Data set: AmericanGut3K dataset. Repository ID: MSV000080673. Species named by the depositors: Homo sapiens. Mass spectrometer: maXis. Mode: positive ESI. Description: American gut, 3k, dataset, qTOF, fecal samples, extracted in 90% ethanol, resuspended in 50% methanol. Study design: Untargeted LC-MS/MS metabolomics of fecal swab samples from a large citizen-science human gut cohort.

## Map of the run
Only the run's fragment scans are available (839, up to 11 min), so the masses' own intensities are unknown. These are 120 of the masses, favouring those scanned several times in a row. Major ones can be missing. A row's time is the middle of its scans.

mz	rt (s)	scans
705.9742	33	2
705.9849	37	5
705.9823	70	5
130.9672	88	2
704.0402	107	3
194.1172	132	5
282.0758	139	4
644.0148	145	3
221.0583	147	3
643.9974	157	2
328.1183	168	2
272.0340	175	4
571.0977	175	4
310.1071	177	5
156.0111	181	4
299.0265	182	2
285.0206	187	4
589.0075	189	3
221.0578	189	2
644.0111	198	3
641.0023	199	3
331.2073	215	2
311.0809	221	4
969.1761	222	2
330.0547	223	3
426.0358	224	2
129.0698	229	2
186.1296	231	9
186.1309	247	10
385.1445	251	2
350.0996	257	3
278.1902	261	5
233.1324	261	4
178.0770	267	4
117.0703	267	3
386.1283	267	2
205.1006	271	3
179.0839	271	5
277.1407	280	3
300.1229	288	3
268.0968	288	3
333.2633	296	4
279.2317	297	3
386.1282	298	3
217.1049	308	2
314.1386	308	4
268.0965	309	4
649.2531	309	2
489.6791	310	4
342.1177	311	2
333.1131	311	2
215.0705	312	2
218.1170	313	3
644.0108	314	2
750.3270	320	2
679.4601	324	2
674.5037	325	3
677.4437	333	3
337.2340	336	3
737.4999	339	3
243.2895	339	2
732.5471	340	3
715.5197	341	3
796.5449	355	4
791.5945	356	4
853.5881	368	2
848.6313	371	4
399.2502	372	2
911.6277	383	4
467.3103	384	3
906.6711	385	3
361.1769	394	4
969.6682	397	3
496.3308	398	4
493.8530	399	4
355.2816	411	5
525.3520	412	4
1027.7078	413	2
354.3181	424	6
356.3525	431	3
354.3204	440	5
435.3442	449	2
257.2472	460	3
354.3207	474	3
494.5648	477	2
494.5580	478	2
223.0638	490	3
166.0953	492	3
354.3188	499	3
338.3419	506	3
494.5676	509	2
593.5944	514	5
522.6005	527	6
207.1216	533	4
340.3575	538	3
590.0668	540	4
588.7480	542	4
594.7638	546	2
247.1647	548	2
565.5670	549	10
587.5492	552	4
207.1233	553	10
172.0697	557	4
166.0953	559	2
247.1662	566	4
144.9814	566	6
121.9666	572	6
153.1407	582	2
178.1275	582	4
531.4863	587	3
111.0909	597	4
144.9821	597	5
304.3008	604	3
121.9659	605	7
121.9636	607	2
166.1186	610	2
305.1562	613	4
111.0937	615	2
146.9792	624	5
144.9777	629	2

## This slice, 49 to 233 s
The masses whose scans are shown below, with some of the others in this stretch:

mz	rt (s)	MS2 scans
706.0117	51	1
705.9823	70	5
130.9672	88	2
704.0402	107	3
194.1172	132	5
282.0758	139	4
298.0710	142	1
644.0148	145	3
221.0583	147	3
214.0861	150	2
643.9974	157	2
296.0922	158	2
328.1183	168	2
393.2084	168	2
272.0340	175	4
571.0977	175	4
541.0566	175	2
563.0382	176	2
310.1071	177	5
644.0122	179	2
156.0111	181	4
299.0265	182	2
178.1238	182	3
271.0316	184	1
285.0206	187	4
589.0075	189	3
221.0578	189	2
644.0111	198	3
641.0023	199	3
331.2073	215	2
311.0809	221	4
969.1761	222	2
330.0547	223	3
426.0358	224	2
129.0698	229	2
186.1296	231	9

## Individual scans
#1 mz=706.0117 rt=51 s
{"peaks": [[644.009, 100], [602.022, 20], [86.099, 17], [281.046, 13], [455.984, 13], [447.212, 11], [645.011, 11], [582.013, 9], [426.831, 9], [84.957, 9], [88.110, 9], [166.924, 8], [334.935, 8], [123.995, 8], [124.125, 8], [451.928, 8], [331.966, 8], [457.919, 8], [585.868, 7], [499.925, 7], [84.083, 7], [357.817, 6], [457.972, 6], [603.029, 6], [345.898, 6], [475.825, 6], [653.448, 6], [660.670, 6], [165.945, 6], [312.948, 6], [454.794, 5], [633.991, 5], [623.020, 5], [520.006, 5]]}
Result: Ion C20H23F2KNO20S+; neutral C20H23F2NO20S, RDBE 9; structure open.
Assigned peaks: 165.945: C2NO6S+

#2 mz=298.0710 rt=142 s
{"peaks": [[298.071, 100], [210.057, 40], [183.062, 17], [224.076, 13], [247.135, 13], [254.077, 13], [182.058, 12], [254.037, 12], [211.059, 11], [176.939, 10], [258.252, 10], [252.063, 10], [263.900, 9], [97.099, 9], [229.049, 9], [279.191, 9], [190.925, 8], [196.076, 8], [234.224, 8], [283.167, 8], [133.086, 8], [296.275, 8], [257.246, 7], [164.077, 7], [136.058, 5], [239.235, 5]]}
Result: Ion C16H12NO5+, likely [M+H]+ of C16H11NO5; structure open.

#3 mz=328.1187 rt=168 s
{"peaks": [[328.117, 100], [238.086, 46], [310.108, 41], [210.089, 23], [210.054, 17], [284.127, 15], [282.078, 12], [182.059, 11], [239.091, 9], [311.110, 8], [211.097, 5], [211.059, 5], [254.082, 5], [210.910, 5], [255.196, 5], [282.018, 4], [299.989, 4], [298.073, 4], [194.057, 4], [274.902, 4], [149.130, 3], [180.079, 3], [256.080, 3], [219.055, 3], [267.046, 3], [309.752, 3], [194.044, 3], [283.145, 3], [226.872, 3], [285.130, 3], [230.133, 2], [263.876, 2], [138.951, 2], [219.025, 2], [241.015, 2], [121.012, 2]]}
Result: Tentative composition C18H18NO5+.
Assigned peaks: 182.059: C12H8NO+; 194.044: C9H8NO4+; 210.054: C13H8NO2+; 210.089: C11H14O4+•; 238.086: C15H12NO2+ (C3H6O3 lost); 254.082: C15H12NO3+ (C3H6O2 lost); 284.127: C17H18NO3+ (CO2 lost); 310.108: C18H16NO4+ (H2O lost); 328.117: C18H18NO5+ (precursor)

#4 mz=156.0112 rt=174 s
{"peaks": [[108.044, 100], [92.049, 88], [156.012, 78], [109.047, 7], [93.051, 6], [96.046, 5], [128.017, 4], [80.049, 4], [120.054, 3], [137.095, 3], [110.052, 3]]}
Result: Composition C6H6NO2S+; not identified further.
Assigned peaks: 92.049: C6H6N+ (O2S lost); 108.044: C6H6NO+ (OS lost); 128.017: C5H6NOS+ (CO lost); 156.012: C6H6NO2S+ (precursor)

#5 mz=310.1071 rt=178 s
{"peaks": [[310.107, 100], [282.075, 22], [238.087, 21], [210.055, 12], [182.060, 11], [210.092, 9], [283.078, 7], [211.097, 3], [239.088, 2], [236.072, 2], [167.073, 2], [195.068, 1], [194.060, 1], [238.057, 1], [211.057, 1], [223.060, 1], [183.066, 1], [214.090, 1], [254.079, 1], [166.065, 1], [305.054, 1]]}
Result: Tentative composition C18H16NO4+.
Assigned peaks: 182.060: C12H8NO+; 194.060: C13H8NO+; 210.055: C13H8NO2+; 210.092: C14H12NO+; 238.087: C15H12NO2+ (C3H4O2 lost); 282.075: C16H12NO4+ (C2H4 lost); 310.107: C18H16NO4+ (precursor)

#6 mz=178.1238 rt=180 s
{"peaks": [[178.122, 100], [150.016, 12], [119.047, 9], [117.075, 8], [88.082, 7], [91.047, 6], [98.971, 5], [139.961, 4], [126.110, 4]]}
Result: Tentative composition C11H16NO+. This scan alone may not settle the call.

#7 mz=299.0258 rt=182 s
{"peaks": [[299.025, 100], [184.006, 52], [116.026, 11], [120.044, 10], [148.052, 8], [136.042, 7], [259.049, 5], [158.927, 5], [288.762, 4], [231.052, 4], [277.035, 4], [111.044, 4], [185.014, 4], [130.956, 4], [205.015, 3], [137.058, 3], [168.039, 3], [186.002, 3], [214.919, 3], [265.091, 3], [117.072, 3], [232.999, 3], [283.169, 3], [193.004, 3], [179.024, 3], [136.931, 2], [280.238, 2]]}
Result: Ion C10H11N4O3S2+, likely [M+H]+ of C10H10N4O3S2; structure open. Likely class: Benzene and substituted derivatives.
Assigned peaks: 111.044: C6H7O2+; 120.044: C7H6NO+; 184.006: C7H6NO3S+; 231.052: C10H7N4O3+; 299.025: C10H11N4O3S2+ (precursor)
Possible structures for C10H10N4O3S2 [M+H]+ (probability): Cc1nnc(NS(=O)(=O)c2ccc(NC=O)cc2)s1 (in silico), p=14%; 4-[(5-methyl-1,3,4-thiadiazol-2-yl)sulfamoyl]benzamide, Cc1nnc(NS(=O)(=O)c2ccc(C(N)=O)cc2)s1, p=5%; something else, p=81%

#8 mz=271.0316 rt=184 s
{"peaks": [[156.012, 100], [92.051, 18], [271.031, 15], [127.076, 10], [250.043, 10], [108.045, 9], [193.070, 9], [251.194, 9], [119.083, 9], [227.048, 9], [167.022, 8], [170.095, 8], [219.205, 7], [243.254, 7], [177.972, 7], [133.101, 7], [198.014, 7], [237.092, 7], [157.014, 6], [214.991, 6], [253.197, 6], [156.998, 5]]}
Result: Fragments with one fitting formula: 108.045 C6H6NO+.

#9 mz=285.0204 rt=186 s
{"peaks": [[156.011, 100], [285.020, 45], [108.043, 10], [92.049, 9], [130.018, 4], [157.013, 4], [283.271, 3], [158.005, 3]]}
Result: [M+H]+ of C10H9ClN4O2S, probably Sulfachloropyridazine, Nc1ccc(S(=O)(=O)Nc2ccc(Cl)nn2)cc1.
Assigned peaks: 92.049: C6H6N+; 156.011: C6H6NO2S+; 285.020: C10H10ClN4O2S+ (precursor)
Possible structures for C10H9ClN4O2S [M+H]+ (probability): Sulfachloropyridazine, Nc1ccc(S(=O)(=O)Nc2ccc(Cl)nn2)cc1, p=89%; Sulfaclozine, Nc1ccc(S(=O)(=O)Nc2cncc(Cl)n2)cc1, p=4%; something else, p=7%

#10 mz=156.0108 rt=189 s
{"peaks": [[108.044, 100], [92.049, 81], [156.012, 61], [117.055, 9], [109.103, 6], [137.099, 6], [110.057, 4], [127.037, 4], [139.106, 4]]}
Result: [M+H-H2O]+ of C6H7NO3S, probably Sulfanilic acid, Nc1ccc(S(=O)(=O)O)cc1.
Assigned peaks: 92.049: C6H6N+ (O2S lost); 108.044: C6H6NO+ (OS lost); 156.012: C6H6NO2S+ (precursor)
Possible structures for C6H7NO3S [M+H-H2O]+ (probability): Sulfanilic acid, Nc1ccc(S(=O)(=O)O)cc1, p=85%; something else, p=15%

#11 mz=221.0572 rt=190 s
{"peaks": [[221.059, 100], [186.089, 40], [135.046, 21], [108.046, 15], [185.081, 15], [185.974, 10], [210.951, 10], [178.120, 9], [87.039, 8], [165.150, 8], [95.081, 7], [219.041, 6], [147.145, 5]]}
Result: Tentative composition C10H10ClN4+. This scan alone may not settle the call.

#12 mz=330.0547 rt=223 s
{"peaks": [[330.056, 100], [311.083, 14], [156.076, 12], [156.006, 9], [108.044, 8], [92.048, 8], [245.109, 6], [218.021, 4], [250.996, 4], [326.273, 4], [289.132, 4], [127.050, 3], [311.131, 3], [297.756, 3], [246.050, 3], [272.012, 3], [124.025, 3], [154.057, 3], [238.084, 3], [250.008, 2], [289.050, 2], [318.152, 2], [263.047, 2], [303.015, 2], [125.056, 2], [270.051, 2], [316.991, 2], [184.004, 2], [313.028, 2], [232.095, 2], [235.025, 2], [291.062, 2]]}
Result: Tentative composition C15H12N3O4S+. This scan alone may not settle the call.

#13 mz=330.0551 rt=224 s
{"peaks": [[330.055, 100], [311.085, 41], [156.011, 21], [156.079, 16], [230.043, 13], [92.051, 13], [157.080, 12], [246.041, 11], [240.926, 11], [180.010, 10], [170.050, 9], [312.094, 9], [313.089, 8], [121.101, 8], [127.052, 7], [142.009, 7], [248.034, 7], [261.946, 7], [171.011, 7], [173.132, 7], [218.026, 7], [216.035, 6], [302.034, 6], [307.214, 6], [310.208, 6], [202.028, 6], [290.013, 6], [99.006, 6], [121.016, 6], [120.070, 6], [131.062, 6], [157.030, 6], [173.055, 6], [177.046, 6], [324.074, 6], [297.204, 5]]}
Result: Tentative composition C15H12N3O4S+. This scan alone may not settle the call.

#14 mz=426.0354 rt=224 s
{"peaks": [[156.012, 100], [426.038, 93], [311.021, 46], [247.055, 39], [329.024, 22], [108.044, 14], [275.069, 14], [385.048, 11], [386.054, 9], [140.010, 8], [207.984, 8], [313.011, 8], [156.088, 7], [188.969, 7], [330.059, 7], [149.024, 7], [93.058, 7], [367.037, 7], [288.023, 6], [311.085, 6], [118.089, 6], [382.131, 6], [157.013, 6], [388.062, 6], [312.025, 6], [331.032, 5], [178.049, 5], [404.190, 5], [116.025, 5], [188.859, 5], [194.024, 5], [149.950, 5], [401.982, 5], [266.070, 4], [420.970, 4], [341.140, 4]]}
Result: Ranked ion formulas (unconfirmed): C12H17N3O10PS+ 0.13.

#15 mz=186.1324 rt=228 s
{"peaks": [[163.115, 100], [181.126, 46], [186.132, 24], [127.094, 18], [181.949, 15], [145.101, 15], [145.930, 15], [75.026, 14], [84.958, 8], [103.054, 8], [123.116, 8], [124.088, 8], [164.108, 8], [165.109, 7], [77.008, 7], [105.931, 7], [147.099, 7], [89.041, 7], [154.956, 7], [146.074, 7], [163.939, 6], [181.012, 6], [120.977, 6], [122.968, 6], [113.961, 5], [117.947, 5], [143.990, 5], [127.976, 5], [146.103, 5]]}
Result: Fragments with one fitting formula: 123.116 C9H15+.

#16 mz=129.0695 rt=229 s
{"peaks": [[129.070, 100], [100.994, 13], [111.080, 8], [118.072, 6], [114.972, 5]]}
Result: Tentative composition C10H9+.

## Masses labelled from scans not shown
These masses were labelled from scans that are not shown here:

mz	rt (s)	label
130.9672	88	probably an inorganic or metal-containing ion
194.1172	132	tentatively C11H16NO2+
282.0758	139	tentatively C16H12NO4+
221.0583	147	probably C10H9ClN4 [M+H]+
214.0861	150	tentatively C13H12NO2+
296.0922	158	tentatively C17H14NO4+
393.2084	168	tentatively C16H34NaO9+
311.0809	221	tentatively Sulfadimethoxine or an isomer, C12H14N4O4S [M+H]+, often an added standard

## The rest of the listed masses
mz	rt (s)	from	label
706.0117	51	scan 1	C20H23F2KNO20S+
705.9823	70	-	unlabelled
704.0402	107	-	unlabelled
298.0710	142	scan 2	probably C16H11NO5 [M+H]+
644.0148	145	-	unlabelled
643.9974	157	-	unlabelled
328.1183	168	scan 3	tentatively C18H18NO5+
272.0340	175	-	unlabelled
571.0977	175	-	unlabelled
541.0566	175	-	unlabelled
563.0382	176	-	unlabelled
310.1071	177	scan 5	tentatively C18H16NO4+
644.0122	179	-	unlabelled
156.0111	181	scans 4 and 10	likely Sulfanilic acid, C6H7NO3S [M+H-H2O]+, usually a lab contaminant
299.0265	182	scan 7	probably C10H10N4O3S2 [M+H]+
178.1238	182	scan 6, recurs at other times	tentatively C11H16NO+ (perhaps background, or a peak's tail)
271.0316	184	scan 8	unlabelled
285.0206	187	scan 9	likely Sulfachloropyridazine, C10H9ClN4O2S [M+H]+, often an added standard
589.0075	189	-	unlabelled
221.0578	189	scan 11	tentatively C10H10ClN4+
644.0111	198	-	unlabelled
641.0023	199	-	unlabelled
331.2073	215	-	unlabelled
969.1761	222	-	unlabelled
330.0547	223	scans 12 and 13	tentatively C15H12N3O4S+
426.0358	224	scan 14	unlabelled
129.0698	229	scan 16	tentatively C10H9+
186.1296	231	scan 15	unlabelled